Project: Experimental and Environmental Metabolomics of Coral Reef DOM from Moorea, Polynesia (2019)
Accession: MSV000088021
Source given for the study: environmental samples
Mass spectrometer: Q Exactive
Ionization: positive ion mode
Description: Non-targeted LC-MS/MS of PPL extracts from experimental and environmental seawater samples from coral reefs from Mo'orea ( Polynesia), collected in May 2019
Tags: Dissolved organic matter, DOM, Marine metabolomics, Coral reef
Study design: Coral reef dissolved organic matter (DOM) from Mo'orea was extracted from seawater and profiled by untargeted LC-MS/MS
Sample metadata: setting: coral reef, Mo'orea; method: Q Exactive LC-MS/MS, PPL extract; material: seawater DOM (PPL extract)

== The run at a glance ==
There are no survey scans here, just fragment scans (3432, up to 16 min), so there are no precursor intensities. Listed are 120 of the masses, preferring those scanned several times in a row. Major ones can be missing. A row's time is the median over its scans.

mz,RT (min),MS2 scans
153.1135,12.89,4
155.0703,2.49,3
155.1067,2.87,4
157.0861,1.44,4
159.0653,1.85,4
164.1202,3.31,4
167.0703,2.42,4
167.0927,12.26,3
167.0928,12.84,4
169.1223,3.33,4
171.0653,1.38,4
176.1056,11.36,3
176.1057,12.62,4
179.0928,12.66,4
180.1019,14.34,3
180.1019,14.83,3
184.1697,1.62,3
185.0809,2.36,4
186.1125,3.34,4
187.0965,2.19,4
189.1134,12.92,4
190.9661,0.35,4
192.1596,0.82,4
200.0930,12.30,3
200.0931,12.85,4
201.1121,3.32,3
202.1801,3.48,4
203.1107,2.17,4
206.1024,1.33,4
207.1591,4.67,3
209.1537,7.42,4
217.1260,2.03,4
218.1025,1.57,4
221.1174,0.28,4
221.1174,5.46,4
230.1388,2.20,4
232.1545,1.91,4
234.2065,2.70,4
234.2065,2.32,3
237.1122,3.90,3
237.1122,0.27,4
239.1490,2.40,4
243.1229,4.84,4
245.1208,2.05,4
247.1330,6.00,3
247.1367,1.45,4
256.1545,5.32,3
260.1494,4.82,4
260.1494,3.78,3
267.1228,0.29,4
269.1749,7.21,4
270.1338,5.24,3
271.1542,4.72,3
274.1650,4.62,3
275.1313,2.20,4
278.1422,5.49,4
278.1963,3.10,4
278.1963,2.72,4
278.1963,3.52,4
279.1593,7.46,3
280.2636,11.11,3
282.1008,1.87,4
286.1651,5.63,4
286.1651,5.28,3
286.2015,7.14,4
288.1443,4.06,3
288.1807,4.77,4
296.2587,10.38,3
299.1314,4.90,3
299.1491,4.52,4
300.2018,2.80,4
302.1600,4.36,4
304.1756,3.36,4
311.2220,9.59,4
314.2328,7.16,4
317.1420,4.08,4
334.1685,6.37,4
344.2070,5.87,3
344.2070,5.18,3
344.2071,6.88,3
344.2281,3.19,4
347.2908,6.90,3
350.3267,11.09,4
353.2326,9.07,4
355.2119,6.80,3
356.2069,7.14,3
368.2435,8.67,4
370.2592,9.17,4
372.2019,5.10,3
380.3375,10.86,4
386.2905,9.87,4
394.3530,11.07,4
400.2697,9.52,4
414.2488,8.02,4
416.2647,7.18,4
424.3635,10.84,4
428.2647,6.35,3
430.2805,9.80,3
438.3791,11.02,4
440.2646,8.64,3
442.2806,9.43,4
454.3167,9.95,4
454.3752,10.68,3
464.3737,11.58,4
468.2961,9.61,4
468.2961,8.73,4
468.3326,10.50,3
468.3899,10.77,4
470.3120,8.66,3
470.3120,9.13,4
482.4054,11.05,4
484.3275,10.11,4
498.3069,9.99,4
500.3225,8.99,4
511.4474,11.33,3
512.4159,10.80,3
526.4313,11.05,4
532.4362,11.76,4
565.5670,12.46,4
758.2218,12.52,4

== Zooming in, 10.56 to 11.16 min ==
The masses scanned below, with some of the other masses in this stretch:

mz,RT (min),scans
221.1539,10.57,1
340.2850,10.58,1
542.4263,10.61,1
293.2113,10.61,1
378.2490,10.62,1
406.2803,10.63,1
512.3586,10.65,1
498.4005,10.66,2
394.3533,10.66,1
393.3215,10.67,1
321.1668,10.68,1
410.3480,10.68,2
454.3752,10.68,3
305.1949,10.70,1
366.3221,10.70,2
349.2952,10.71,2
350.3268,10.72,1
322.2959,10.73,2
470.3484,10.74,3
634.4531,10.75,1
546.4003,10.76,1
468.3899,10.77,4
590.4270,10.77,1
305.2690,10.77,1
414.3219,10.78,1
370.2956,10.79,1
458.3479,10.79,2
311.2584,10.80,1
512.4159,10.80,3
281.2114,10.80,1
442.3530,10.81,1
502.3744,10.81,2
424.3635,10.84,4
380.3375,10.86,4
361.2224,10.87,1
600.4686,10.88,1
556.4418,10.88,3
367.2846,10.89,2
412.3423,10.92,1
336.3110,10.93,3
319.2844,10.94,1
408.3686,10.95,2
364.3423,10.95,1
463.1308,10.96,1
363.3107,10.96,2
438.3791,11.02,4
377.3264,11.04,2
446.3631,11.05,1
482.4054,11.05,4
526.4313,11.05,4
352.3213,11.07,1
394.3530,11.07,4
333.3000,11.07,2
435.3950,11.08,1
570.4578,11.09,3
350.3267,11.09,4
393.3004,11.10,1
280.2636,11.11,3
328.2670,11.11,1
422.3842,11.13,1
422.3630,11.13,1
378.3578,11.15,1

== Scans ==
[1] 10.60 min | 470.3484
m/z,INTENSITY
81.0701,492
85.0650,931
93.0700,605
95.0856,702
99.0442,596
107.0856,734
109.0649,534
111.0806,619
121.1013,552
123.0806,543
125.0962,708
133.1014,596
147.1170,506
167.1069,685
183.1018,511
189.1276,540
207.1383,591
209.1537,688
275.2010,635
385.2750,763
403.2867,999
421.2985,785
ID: Likely formula C26H44O6 ([M+NH4]+, ion C26H48NO6+). Confidence 0.94.
Assigned peaks:
  m/z 81.0701 C6H9+
  m/z 85.0650 C5H9O+
  m/z 93.0700 C7H9+
  m/z 95.0856 C7H11+
  m/z 99.0442 C5H7O2+
  m/z 107.0856 C8H11+
  m/z 109.0649 C7H9O+
  m/z 111.0806 C7H11O+
  m/z 147.1170 C11H15+
  m/z 183.1018 C10H15O3+
  m/z 189.1276 C13H17O+
  m/z 207.1383 C13H19O2+
  m/z 209.1537 C13H21O2+
  m/z 385.2750 C25H37O3+

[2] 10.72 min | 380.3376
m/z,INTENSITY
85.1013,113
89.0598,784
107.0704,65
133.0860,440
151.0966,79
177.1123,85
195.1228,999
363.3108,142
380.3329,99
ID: Tentatively 3,6,9,12-Tetraoxatetracosan-1-ol, CCCCCCCCCCCCOCCOCCOCCOCCO or a related isomer (C20H42O5, [M+NH4]+). Confidence 0.69. Class: Organooxygen compounds.
Assigned peaks:
  m/z 85.1013 C6H13+
  m/z 107.0704 C4H11O3+
  m/z 151.0966 C6H15O4+
  m/z 195.1228 C8H19O5+
  m/z 363.3108 C20H43O5+ (loss of NH3)
  m/z 380.3329 precursor

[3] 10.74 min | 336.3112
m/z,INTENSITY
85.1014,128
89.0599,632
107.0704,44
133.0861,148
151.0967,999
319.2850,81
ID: [M+NH4]+ of C18H38O4; probably Triethylene Glycol Monododecyl Ether, CCCCCCCCCCCCOCCOCCOCCO or a near isomer. Confidence 0.72. Class: Organooxygen compounds.
Assigned peaks:
  m/z 85.1014 C6H13+
  m/z 107.0704 C4H11O3+
  m/z 151.0967 C6H15O4+
  m/z 319.2850 C18H39O4+ (loss of NH3)

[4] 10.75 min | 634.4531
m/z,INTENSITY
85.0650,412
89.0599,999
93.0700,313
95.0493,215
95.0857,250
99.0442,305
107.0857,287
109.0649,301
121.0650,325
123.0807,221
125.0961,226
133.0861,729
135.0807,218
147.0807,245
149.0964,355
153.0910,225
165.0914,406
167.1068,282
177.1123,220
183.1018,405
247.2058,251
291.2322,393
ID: Likely Nonoxynol-9, CCCCCCCCCc1ccc(OCCOCCOCCOCCOCCOCCOCCOCCOCCO)cc1 (C33H60O10, [M+NH4]+). Confidence 0.77.
Assigned peaks:
  m/z 85.0650 C5H9O+
  m/z 89.0599 C4H9O2+ (piece *CCOCCO)
  m/z 93.0700 C7H9+
  m/z 95.0493 C6H7O+
  m/z 95.0857 C7H11+
  m/z 99.0442 C5H7O2+
  m/z 107.0857 C8H11+
  m/z 109.0649 C7H9O+
  m/z 147.0807 C10H11O+
  m/z 177.1123 C8H17O4+ (piece *CCOCCOCCOCCO)
  m/z 183.1018 C10H15O3+
  m/z 247.2058 C17H27O+ (piece *CCOc1ccc(CCCCCCCCC)cc1)
  m/z 291.2322 C19H31O2+ (piece *CCOCCOc1ccc(CCCCCCCCC)cc1)
Candidates for C33H60O10 [M+NH4]+, with the chance of each:
  Nonoxynol-9, CCCCCCCCCc1ccc(OCCOCCOCCOCCOCCOCCOCCOCCOCCO)cc1 0.77
  CCCCCCCCCc1ccccc1OCCOCCOCCOCCOCCOCCOCCOCCOCCO 0.03
  other 0.20

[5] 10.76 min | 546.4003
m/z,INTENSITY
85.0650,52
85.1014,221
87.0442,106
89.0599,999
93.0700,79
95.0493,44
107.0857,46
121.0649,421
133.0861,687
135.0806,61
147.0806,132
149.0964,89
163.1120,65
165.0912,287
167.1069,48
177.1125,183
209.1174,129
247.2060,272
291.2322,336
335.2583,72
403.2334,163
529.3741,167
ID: Tentatively CCCCCCCCCc1ccc(OCCOCCOCCOCCOCCOCCOCCO)cc1 or a related isomer (C29H52O8, [M+NH4]+). Confidence 0.52. Class: Benzene and substituted derivatives.
Assigned peaks:
  m/z 85.0650 C5H9O+
  m/z 85.1014 C6H13+
  m/z 87.0442 C4H7O2+
  m/z 93.0700 C7H9+
  m/z 95.0493 C6H7O+
  m/z 107.0857 C8H11+
  m/z 147.0806 C10H11O+
  m/z 163.1120 C11H15O+
  m/z 209.1174 C12H17O3+
  m/z 247.2060 C17H27O+
  m/z 291.2322 C19H31O2+
  m/z 403.2334 C20H35O8+
  m/z 529.3741 C29H53O8+ (loss of NH3)
Candidates for C29H52O8 [M+NH4]+, with the chance of each:
  CCCCCCCCCc1ccc(OCCOCCOCCOCCOCCOCCOCCO)cc1 0.22
  CCCCCCC(C)(C)c1ccc(OCCOCCOCCOCCOCCOCCOCCO)cc1 0.18
  other 0.60

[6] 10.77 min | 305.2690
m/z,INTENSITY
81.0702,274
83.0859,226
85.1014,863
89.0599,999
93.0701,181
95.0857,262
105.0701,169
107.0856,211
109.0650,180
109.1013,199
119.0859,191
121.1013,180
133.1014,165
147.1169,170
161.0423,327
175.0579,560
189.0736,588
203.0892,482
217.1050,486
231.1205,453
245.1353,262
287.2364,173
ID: Likely formula C17H36O4 ([M+H]+, ion C17H37O4+). Confidence 0.93. Class: Organooxygen compounds.
Assigned peaks:
  m/z 81.0702 C6H9+
  m/z 83.0859 C6H11+
  m/z 85.1014 C6H13+
  m/z 93.0701 C7H9+
  m/z 95.0857 C7H11+
  m/z 105.0701 C8H9+
  m/z 107.0856 C8H11+
  m/z 109.0650 C7H9O+
  m/z 109.1013 C8H13+
  m/z 119.0859 C9H11+
  m/z 147.1169 C11H15+

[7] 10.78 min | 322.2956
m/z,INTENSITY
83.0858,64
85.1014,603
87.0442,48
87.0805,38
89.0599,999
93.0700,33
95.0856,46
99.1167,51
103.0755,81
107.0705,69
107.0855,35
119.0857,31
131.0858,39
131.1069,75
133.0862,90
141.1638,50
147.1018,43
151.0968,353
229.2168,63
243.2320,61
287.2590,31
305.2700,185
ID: Elutes with scan 6, and together they fit one molecule, C17H36O4, as [M+H]+ there and [M+NH4]+ here. That would make the ion C17H40NO4+.
Assigned peaks:
  m/z 83.0858 C6H11+
  m/z 85.1014 C6H13+
  m/z 87.0442 C4H7O2+
  m/z 95.0856 C7H11+
  m/z 99.1167 C7H15+
  m/z 103.0755 C5H11O2+
  m/z 107.0705 C4H11O3+
  m/z 131.1069 C7H15O2+
  m/z 141.1638 C10H21+
  m/z 147.1018 C7H15O3+
  m/z 151.0968 C6H15O4+
  m/z 229.2168 C14H29O2+
  m/z 243.2320 C15H31O2+
Candidates for C17H36O4 [M+NH4]+, with the chance of each:
  2-[2-(2-undecoxyethoxy)ethoxy]ethanol, CCCCCCCCCCCOCCOCCOCCO 0.20
  other 0.80

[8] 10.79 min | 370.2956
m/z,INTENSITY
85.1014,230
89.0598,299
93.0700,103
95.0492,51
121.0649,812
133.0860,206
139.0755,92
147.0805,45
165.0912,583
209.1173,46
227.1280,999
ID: Likely formula C21H36O4 ([M+NH4]+, ion C21H40NO4+). Confidence 0.99. Class: Phenol ethers.
Assigned peaks:
  m/z 85.1014 C6H13+
  m/z 93.0700 C7H9+
  m/z 95.0492 C6H7O+
  m/z 147.0805 C10H11O+
  m/z 227.1280 C12H19O4+
Candidates for C21H36O4 [M+NH4]+, with the chance of each:
  CCCCCCC(C)(C)c1ccc(OCCOCCOCCO)cc1 0.29
  other 0.71

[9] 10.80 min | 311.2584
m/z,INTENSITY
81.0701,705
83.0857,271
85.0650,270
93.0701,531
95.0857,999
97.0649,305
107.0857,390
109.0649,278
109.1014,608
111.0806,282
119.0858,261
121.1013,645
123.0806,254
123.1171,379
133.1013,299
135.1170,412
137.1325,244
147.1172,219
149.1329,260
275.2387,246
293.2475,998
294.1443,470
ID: Level 3: related to FA 20:2, with +O -CH2 (+1.9793 Da). Likely C19H34O3, observed as [M+H]+. The link is tentative.
Assigned peaks:
  m/z 81.0701 C6H9+
  m/z 83.0857 C6H11+
  m/z 85.0650 C5H9O+
  m/z 93.0701 C7H9+
  m/z 95.0857 C7H11+
  m/z 97.0649 C6H9O+
  m/z 107.0857 C8H11+
  m/z 109.0649 C7H9O+
  m/z 109.1014 C8H13+
  m/z 111.0806 C7H11O+
  m/z 119.0858 C9H11+
  m/z 123.1171 C9H15+
  m/z 135.1170 C10H15+
  m/z 137.1325 C10H17+
  m/z 147.1172 C11H15+
  m/z 149.1329 C11H17+
  m/z 293.2475 C19H33O2+ (loss of H2O)

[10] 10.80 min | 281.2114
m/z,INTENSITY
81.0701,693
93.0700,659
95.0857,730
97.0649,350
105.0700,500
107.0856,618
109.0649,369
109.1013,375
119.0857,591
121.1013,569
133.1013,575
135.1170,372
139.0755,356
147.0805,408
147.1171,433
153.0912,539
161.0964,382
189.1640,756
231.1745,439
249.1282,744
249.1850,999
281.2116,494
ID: Ion formula C17H29O3+; adduct and structure open. Confidence 0.99.
Assigned peaks:
  m/z 81.0701 C6H9+
  m/z 93.0700 C7H9+
  m/z 95.0857 C7H11+
  m/z 97.0649 C6H9O+
  m/z 105.0700 C8H9+
  m/z 107.0856 C8H11+
  m/z 109.0649 C7H9O+
  m/z 109.1013 C8H13+
  m/z 119.0857 C9H11+
  m/z 135.1170 C10H15+
  m/z 147.0805 C10H11O+
  m/z 147.1171 C11H15+
  m/z 189.1640 C14H21+ (loss of C3H8O3)
  m/z 231.1745 C16H23O+
  m/z 249.1850 C16H25O2+ (loss of CH4O)
  m/z 281.2116 precursor

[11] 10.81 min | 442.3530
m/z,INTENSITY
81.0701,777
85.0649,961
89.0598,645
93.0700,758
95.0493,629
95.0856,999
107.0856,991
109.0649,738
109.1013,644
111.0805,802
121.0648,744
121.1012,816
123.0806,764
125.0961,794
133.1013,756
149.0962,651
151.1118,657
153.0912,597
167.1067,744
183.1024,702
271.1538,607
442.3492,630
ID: Likely formula C25H44O5 ([M+NH4]+, ion C25H48NO5+). Confidence 0.92.
Assigned peaks:
  m/z 81.0701 C6H9+
  m/z 85.0649 C5H9O+
  m/z 93.0700 C7H9+
  m/z 95.0493 C6H7O+
  m/z 95.0856 C7H11+
  m/z 107.0856 C8H11+
  m/z 109.0649 C7H9O+
  m/z 109.1013 C8H13+
  m/z 111.0805 C7H11O+
  m/z 151.1118 C10H15O+
  m/z 183.1024 C10H15O3+
  m/z 271.1538 C14H23O5+
  m/z 442.3492 precursor

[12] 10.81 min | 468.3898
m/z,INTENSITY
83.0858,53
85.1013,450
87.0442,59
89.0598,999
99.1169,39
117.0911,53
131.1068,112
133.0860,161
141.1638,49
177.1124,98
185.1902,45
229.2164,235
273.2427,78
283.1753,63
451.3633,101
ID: Likely formula C24H50O7 ([M+NH4]+, ion C24H54NO7+). Confidence 0.99. Class: Organooxygen compounds.
Assigned peaks:
  m/z 83.0858 C6H11+
  m/z 85.1013 C6H13+
  m/z 87.0442 C4H7O2+
  m/z 117.0911 C6H13O2+
  m/z 131.1068 C7H15O2+
  m/z 141.1638 C10H21+
  m/z 185.1902 C12H25O+
  m/z 229.2164 C14H29O2+
  m/z 283.1753 C12H27O7+
  m/z 451.3633 C24H51O7+ (loss of NH3)

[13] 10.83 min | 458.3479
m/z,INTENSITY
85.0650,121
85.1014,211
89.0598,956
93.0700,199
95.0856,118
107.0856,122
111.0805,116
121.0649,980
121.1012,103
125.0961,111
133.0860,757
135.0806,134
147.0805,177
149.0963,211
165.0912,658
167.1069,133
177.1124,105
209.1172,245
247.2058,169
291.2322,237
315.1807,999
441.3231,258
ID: Ion formula C25H48NO6+; adduct and structure open. Confidence 1.00. Class: Benzene and substituted derivatives.
Assigned peaks:
  m/z 85.0650 C5H9O+
  m/z 85.1014 C6H13+
  m/z 93.0700 C7H9+
  m/z 95.0856 C7H11+
  m/z 107.0856 C8H11+
  m/z 111.0805 C7H11O+
  m/z 147.0805 C10H11O+
  m/z 209.1172 C12H17O3+
  m/z 247.2058 C17H27O+
  m/z 315.1807 C16H27O6+

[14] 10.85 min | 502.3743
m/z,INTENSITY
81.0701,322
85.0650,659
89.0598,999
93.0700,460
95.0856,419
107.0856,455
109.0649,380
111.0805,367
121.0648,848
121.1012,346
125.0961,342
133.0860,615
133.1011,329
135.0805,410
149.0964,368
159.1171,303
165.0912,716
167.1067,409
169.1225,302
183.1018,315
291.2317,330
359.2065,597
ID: Ion formula C27H52NO7+; adduct and structure open. Confidence 1.00.
Assigned peaks:
  m/z 81.0701 C6H9+
  m/z 85.0650 C5H9O+
  m/z 93.0700 C7H9+
  m/z 95.0856 C7H11+
  m/z 107.0856 C8H11+
  m/z 109.0649 C7H9O+
  m/z 111.0805 C7H11O+
  m/z 159.1171 C12H15+
  m/z 169.1225 C10H17O2+
  m/z 183.1018 C10H15O3+
  m/z 359.2065 C18H31O7+

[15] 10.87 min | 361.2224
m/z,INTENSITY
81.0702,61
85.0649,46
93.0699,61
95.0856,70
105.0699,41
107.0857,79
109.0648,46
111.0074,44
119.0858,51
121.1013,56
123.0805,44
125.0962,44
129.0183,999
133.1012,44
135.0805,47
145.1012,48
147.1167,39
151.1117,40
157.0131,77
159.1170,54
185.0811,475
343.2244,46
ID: Tributyl citrate, CCCCOC(=O)CC(O)(CC(=O)OCCCC)C(=O)OCCCC or a close isomer (C18H32O7, [M+H]+). Confidence 0.95. Class: Carboxylic acids and derivatives.
Assigned peaks:
  m/z 81.0702 C6H9+
  m/z 85.0649 C5H9O+
  m/z 93.0699 C7H9+
  m/z 95.0856 C7H11+
  m/z 105.0699 C8H9+
  m/z 107.0857 C8H11+
  m/z 109.0648 C7H9O+
  m/z 111.0074 C5H3O3+
  m/z 119.0858 C9H11+
  m/z 129.0183 C5H5O4+
  m/z 151.1117 C10H15O+
  m/z 157.0131 C6H5O5+
  m/z 159.1170 C12H15+
  m/z 185.0811 C9H13O4+
Candidates for C18H32O7 [M+H]+, with the chance of each:
  Tributyl citrate, CCCCOC(=O)CC(O)(CC(=O)OCCCC)C(=O)OCCCC 0.28
  tris(2-methylpropyl) 2-hydroxypropane-1,2,3-tricarboxylate, CC(C)COC(=O)CC(O)(CC(=O)OCC(C)C)C(=O)OCC(C)C 0.04
  other 0.68

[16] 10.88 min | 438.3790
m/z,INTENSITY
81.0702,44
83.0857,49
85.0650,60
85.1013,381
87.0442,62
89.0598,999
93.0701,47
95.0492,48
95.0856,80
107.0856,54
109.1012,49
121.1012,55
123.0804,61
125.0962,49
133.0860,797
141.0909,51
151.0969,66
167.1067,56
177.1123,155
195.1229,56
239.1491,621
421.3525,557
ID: Likely formula C23H48O6 ([M+NH4]+, ion C23H52NO6+). Confidence 0.95. Class: Organooxygen compounds.
Assigned peaks:
  m/z 81.0702 C6H9+
  m/z 83.0857 C6H11+
  m/z 85.0650 C5H9O+
  m/z 85.1013 C6H13+
  m/z 87.0442 C4H7O2+
  m/z 93.0701 C7H9+
  m/z 95.0492 C6H7O+
  m/z 95.0856 C7H11+
  m/z 107.0856 C8H11+
  m/z 109.1012 C8H13+
  m/z 141.0909 C8H13O2+
  m/z 151.0969 C6H15O4+
  m/z 195.1229 C8H19O5+
  m/z 239.1491 C10H23O6+
  m/z 421.3525 C23H49O6+ (loss of NH3)

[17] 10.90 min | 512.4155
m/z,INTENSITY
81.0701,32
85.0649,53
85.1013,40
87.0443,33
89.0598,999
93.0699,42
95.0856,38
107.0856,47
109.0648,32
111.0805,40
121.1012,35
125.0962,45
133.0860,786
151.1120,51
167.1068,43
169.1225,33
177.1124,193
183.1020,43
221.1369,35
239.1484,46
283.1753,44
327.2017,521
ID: Likely formula C26H54O8 ([M+NH4]+, ion C26H58NO8+). Confidence 0.92. Class: Organooxygen compounds.
Assigned peaks:
  m/z 85.0649 C5H9O+
  m/z 89.0598 C4H9O2+
  m/z 93.0699 C7H9+
  m/z 107.0856 C8H11+
  m/z 111.0805 C7H11O+
  m/z 151.1120 C10H15O+
  m/z 177.1124 C8H17O4+
  m/z 183.1020 C10H15O3+
  m/z 239.1484 C10H23O6+
  m/z 283.1753 C12H27O7+
  m/z 327.2017 C14H31O8+

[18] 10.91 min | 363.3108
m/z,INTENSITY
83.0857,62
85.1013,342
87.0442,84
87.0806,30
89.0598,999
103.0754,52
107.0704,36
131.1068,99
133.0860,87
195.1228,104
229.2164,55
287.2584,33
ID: Likely formula C20H42O5 ([M+H]+, ion C20H43O5+). Confidence 0.98. Class: Organooxygen compounds.
Assigned peaks:
  m/z 83.0857 C6H11+
  m/z 85.1013 C6H13+
  m/z 87.0442 C4H7O2+
  m/z 103.0754 C5H11O2+
  m/z 131.1068 C7H15O2+
  m/z 195.1228 C8H19O5+
  m/z 229.2164 C14H29O2+

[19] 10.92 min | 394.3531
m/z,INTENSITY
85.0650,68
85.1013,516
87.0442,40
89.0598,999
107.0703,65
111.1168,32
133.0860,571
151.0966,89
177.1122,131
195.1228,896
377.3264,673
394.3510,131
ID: Likely formula C21H44O5 ([M+NH4]+, ion C21H48NO5+). Confidence 0.99. Class: Organooxygen compounds.
Assigned peaks:
  m/z 85.0650 C5H9O+
  m/z 85.1013 C6H13+
  m/z 87.0442 C4H7O2+
  m/z 107.0703 C4H11O3+
  m/z 151.0966 C6H15O4+
  m/z 195.1228 C8H19O5+
  m/z 377.3264 C21H45O5+ (loss of NH3)
  m/z 394.3510 precursor
Candidates for C21H44O5 [M+NH4]+, with the chance of each:
  2-[2-[2-(2-tridecoxyethoxy)ethoxy]ethoxy]ethanol, CCCCCCCCCCCCCOCCOCCOCCOCCO 0.39
  2-[2-[2-[2-(11-methyldodecoxy)ethoxy]ethoxy]ethoxy]ethanol, CC(C)CCCCCCCCCCOCCOCCOCCOCCO 0.11
  CCCCCCCCCC(C)CCOCCOCCOCCOCCO (in silico) 0.03
  other 0.47

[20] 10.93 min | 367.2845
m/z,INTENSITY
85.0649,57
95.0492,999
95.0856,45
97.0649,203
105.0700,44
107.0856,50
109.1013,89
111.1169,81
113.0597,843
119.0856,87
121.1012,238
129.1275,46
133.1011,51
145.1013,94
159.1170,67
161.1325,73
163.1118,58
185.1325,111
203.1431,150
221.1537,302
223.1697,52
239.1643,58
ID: Ion formula C22H39O4+; adduct and structure open. Confidence 0.95.
Assigned peaks:
  m/z 85.0649 C5H9O+
  m/z 95.0492 C6H7O+
  m/z 95.0856 C7H11+
  m/z 97.0649 C6H9O+
  m/z 105.0700 C8H9+
  m/z 107.0856 C8H11+
  m/z 109.1013 C8H13+
  m/z 111.1169 C8H15+
  m/z 113.0597 C6H9O2+
  m/z 119.0856 C9H11+
  m/z 129.1275 C8H17O+
  m/z 159.1170 C12H15+
  m/z 161.1325 C12H17+
  m/z 163.1118 C11H15O+
  m/z 185.1325 C14H17+
  m/z 221.1537 C14H21O2+
  m/z 223.1697 C14H23O2+
  m/z 239.1643 C14H23O3+

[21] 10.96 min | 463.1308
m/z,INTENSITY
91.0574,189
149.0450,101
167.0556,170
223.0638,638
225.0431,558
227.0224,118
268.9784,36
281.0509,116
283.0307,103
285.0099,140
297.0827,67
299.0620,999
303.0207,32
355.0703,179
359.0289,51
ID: C23H25F3N2O5S, [M+H-2H2O]+, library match (level 2). SMILES CC1CN(c2ccc(OC(F)(F)F)cc2)CC(C)N1S(=O)(=O)c1cccc2c1CC(C(=O)O)C2.
Assigned peaks:
  m/z 91.0574 C4H11S+
  m/z 299.0620 C16H9F2N2O2+
  m/z 303.0207 C15H6F3N2S+
  m/z 355.0703 C19H10F3N2O2+
  m/z 359.0289 C17H9F2N2O3S+

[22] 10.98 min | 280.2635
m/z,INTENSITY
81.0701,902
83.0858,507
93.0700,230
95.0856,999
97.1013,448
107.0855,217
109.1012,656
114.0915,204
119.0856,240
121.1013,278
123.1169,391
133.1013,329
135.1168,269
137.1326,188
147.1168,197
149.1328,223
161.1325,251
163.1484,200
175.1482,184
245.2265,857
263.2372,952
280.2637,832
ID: Ion formula C18H34NO+; adduct and structure open. Confidence 0.99. Class: Fatty Acyls.
Assigned peaks:
  m/z 81.0701 C6H9+
  m/z 83.0858 C6H11+
  m/z 93.0700 C7H9+
  m/z 95.0856 C7H11+
  m/z 97.1013 C7H13+
  m/z 107.0855 C8H11+
  m/z 109.1012 C8H13+
  m/z 114.0915 C6H12NO+
  m/z 119.0856 C9H11+
  m/z 123.1169 C9H15+
  m/z 135.1168 C10H15+
  m/z 137.1326 C10H17+
  m/z 147.1168 C11H15+
  m/z 149.1328 C11H17+
  m/z 163.1484 C12H19+
  m/z 245.2265 C18H29+ (loss of H2O + NH3)
  m/z 263.2372 C18H31O+ (loss of NH3)
  m/z 280.2637 precursor

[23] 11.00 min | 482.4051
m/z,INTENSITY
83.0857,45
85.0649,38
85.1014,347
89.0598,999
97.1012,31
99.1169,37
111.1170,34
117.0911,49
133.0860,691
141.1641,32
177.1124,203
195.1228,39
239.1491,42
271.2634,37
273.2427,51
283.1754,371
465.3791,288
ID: Likely formula C25H52O7 ([M+NH4]+, ion C25H56NO7+). Confidence 0.97. Class: Organooxygen compounds.
Assigned peaks:
  m/z 83.0857 C6H11+
  m/z 85.1014 C6H13+
  m/z 117.0911 C6H13O2+
  m/z 239.1491 C10H23O6+
  m/z 283.1754 C12H27O7+
  m/z 465.3791 C25H53O7+ (loss of NH3)

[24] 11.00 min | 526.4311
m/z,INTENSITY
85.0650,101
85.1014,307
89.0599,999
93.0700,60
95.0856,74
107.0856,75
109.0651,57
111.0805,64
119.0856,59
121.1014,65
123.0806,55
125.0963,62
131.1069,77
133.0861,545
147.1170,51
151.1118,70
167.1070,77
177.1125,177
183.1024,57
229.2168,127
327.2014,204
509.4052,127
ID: Likely formula C27H56O8 ([M+NH4]+, ion C27H60NO8+). Confidence 0.90. Class: Organooxygen compounds.
Assigned peaks:
  m/z 85.0650 C5H9O+
  m/z 85.1014 C6H13+
  m/z 93.0700 C7H9+
  m/z 95.0856 C7H11+
  m/z 107.0856 C8H11+
  m/z 109.0651 C7H9O+
  m/z 111.0805 C7H11O+
  m/z 119.0856 C9H11+
  m/z 131.1069 C7H15O2+
  m/z 147.1170 C11H15+
  m/z 151.1118 C10H15O+
  m/z 183.1024 C10H15O3+
  m/z 229.2168 C14H29O2+
  m/z 327.2014 C14H31O8+
  m/z 509.4052 C27H57O8+ (loss of NH3)

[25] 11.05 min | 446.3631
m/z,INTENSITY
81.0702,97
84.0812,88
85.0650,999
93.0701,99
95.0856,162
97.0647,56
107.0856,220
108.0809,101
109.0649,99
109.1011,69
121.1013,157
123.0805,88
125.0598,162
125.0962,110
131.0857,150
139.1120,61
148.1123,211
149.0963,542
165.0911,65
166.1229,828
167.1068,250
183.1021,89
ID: Likely formula C28H47NO3 ([M+H]+, ion C28H48NO3+). Confidence 0.71.
Assigned peaks:
  m/z 81.0702 C6H9+
  m/z 84.0812 C5H10N+
  m/z 85.0650 C5H9O+
  m/z 93.0701 C7H9+
  m/z 95.0856 C7H11+
  m/z 97.0647 C6H9O+
  m/z 107.0856 C8H11+
  m/z 108.0809 C7H10N+
  m/z 109.0649 C7H9O+
  m/z 109.1011 C8H13+
  m/z 131.0857 C10H11+
  m/z 139.1120 C9H15O+
  m/z 148.1123 C10H14N+
  m/z 166.1229 C10H16NO+
  m/z 183.1021 C10H15O3+

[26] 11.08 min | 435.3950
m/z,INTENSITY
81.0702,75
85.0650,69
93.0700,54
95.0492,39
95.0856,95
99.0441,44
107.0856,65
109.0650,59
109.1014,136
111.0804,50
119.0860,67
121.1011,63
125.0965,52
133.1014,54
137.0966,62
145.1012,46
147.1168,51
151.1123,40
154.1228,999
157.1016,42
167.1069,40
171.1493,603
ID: Best ion formula, uncertain: C27H51N2O2+. Confidence 0.84.
Assigned peaks:
  m/z 81.0702 C6H9+
  m/z 85.0650 C5H9O+
  m/z 93.0700 C7H9+
  m/z 95.0856 C7H11+
  m/z 99.0441 C5H7O2+
  m/z 107.0856 C8H11+
  m/z 109.0650 C7H9O+
  m/z 109.1014 C8H13+
  m/z 111.0804 C7H11O+
  m/z 119.0860 C9H11+
  m/z 147.1168 C11H15+
  m/z 151.1123 C10H15O+
  m/z 154.1228 C9H16NO+
  m/z 157.1016 C12H13+
  m/z 171.1493 C9H19N2O+

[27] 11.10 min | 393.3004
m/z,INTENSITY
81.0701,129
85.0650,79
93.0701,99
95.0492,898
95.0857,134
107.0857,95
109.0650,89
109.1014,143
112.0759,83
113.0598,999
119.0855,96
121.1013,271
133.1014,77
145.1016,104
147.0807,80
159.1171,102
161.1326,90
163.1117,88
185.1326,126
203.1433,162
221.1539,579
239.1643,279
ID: Ion formula C24H41O4+; adduct and structure open. Confidence 0.95.
Assigned peaks:
  m/z 81.0701 C6H9+
  m/z 85.0650 C5H9O+
  m/z 93.0701 C7H9+
  m/z 95.0492 C6H7O+
  m/z 95.0857 C7H11+
  m/z 107.0857 C8H11+
  m/z 109.0650 C7H9O+
  m/z 109.1014 C8H13+
  m/z 113.0598 C6H9O2+
  m/z 119.0855 C9H11+
  m/z 147.0807 C10H11O+
  m/z 159.1171 C12H15+
  m/z 161.1326 C12H17+
  m/z 163.1117 C11H15O+
  m/z 185.1326 C14H17+
  m/z 203.1433 C14H19O+
  m/z 221.1539 C14H21O2+
  m/z 239.1643 C14H23O3+

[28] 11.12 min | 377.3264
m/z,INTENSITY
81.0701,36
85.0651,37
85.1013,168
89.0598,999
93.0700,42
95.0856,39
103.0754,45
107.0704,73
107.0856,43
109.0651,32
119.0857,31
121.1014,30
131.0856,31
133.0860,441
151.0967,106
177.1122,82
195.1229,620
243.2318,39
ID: Comes out with scan 19, and together they fit one molecule, C21H44O5, as [M+NH4]+ there and [M+H]+ here. Tentatively 2-[2-[2-(2-tridecoxyethoxy)ethoxy]ethoxy]ethanol, CCCCCCCCCCCCCOCCOCCOCCOCCO or a related isomer (C21H44O5, [M+H]+). Confidence 0.60. Class: Organooxygen compounds.
Assigned peaks:
  m/z 85.1013 C6H13+
  m/z 93.0700 C7H9+
  m/z 103.0754 C5H11O2+
  m/z 107.0704 C4H11O3+
  m/z 107.0856 C8H11+
  m/z 151.0967 C6H15O4+
  m/z 195.1229 C8H19O5+

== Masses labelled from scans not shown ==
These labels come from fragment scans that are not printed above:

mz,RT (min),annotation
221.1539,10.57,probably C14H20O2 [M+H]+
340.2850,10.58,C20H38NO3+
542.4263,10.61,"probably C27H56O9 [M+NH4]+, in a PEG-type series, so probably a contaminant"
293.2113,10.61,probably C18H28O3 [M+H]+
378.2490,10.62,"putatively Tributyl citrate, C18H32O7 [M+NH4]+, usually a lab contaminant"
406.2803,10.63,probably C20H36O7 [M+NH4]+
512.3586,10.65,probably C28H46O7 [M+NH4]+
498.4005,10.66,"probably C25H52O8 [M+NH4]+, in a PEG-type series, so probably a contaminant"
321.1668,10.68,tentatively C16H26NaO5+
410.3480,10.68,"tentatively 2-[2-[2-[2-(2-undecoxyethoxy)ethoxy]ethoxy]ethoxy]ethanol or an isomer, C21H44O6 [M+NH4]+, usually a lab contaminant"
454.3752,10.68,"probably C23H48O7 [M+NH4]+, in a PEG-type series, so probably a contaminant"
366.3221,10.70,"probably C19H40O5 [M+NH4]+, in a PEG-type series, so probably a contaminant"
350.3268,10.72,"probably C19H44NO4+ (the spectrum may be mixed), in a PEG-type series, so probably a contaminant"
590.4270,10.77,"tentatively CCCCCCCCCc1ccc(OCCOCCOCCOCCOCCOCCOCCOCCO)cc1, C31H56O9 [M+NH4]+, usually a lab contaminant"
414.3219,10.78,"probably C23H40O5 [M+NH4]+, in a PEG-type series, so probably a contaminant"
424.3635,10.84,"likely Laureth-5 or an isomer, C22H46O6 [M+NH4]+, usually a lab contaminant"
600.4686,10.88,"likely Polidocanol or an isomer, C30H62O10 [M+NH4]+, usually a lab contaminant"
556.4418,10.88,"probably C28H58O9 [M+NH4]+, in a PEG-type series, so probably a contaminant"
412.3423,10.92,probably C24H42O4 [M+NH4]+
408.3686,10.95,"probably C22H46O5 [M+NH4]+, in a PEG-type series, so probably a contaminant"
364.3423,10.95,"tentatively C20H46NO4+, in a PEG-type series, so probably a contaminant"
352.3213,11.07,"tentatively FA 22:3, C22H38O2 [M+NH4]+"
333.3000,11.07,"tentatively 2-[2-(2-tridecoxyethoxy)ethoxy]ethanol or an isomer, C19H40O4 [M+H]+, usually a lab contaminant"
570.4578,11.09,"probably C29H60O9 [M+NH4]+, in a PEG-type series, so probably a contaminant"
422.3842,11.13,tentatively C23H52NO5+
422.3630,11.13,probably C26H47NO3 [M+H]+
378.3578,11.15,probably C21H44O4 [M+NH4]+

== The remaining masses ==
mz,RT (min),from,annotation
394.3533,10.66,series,"likely a PEG-type polymer or detergent, one of a series 44.026 Da apart in neutral mass"
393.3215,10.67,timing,"probably [M+H]+ of the molecule that gives 410.3480 (C21H44O6), usually a lab contaminant"
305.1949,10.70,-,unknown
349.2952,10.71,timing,"probably [M+H]+ of the molecule that gives 366.3221 (C19H40O5), in a PEG-type series, so probably a contaminant"
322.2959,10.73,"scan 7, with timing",probably [M+NH4]+ of the molecule that gives 305.2690 (C17H36O4)
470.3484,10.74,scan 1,probably C26H44O6 [M+NH4]+
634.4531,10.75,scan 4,"likely Nonoxynol-9, C33H60O10 [M+NH4]+, usually a lab contaminant"
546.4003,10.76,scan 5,"tentatively CCCCCCCCCc1ccc(OCCOCCOCCOCCOCCOCCOCCO)cc1 or an isomer, C29H52O8 [M+NH4]+, usually a lab contaminant"
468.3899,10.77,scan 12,"probably C24H50O7 [M+NH4]+, in a PEG-type series, so probably a contaminant"
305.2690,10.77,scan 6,probably C17H36O4 [M+H]+
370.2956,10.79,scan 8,"probably C21H36O4 [M+NH4]+, in a PEG-type series, so probably a contaminant"
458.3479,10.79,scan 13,"C25H48NO6+, in a PEG-type series, so probably a contaminant"
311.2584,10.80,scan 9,probably C19H34O3 [M+H]+
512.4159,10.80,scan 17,"probably C26H54O8 [M+NH4]+, in a PEG-type series, so probably a contaminant"
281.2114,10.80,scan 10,C17H29O3+
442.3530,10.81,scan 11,probably C25H44O5 [M+NH4]+
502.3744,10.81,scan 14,"C27H52NO7+, in a PEG-type series, so probably a contaminant"
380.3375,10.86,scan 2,"tentatively 3,6,9,12-Tetraoxatetracosan-1-ol or an isomer, C20H42O5 [M+NH4]+, usually a lab contaminant"
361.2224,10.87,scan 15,"Tributyl citrate or an isomer, C18H32O7 [M+H]+, usually a lab contaminant"
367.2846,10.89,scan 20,C22H39O4+
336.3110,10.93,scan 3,"likely Triethylene Glycol Monododecyl Ether or an isomer, C18H38O4 [M+NH4]+, usually a lab contaminant"
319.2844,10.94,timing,"probably [M+H]+ of the molecule that gives 336.3110 (likely Triethylene Glycol Monododecyl Ether or an isomer), usually a lab contaminant"
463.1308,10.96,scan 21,"putatively CC1CN(c2ccc(OC(F)(F)F)cc2)CC(C)N1S(=O)(=O)c1cccc2c1CC(C(=O)O)C2, C23H25F3N2O5S [M+H-2H2O]+"
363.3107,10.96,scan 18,probably C20H42O5 [M+H]+
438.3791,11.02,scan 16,"probably C23H48O6 [M+NH4]+, in a PEG-type series, so probably a contaminant"
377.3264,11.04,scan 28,"tentatively 2-[2-[2-(2-tridecoxyethoxy)ethoxy]ethoxy]ethanol or an isomer, C21H44O5 [M+H]+, usually a lab contaminant"
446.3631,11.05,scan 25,probably C28H47NO3 [M+H]+
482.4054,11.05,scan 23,"probably C25H52O7 [M+NH4]+, in a PEG-type series, so probably a contaminant"
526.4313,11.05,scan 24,"probably C27H56O8 [M+NH4]+, in a PEG-type series, so probably a contaminant"
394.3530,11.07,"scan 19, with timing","probably [M+NH4]+ of the molecule that gives 377.3264 (C21H44O5), usually a lab contaminant"
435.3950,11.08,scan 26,tentatively C27H51N2O2+
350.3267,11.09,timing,"probably [M+NH4]+ of the molecule that gives 333.3000 (tentatively 2-[2-(2-tridecoxyethoxy)ethoxy]ethanol or an isomer), usually a lab contaminant"
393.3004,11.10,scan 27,C24H41O4+
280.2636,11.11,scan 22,C18H34NO+
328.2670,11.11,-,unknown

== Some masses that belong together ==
- At 10.68 min, 2 masses probably come from one molecule, tentatively 2-[2-[2-[2-(2-undecoxyethoxy)ethoxy]ethoxy]ethoxy]ethanol or an isomer (C21H44O6), usually a lab contaminant: 410.3480 [M+NH4]+ and 393.3215 [M+H]+.
- At 10.70 min, 2 masses probably come from one molecule, C19H40O5, in a PEG-type series, so probably a contaminant: 366.3221 [M+NH4]+ and 349.2952 [M+H]+.
- At 10.77 min, 2 masses probably come from one molecule, C17H36O4: 305.2690 [M+H]+ and 322.2959 [M+NH4]+.
- At 10.93 min, 2 masses probably come from one molecule, likely Triethylene Glycol Monododecyl Ether or an isomer (C18H38O4), usually a lab contaminant: 336.3110 [M+NH4]+ and 319.2844 [M+H]+.
- At 11.04 min, 2 masses probably come from one molecule, tentatively 2-[2-[2-(2-tridecoxyethoxy)ethoxy]ethoxy]ethanol or an isomer (C21H44O5), usually a lab contaminant: 377.3264 [M+H]+ and 394.3530 [M+NH4]+.
- At 11.07 min, 2 masses probably come from one molecule, tentatively 2-[2-(2-tridecoxyethoxy)ethoxy]ethanol or an isomer (C19H40O4), usually a lab contaminant: 333.3000 [M+H]+ and 350.3267 [M+NH4]+.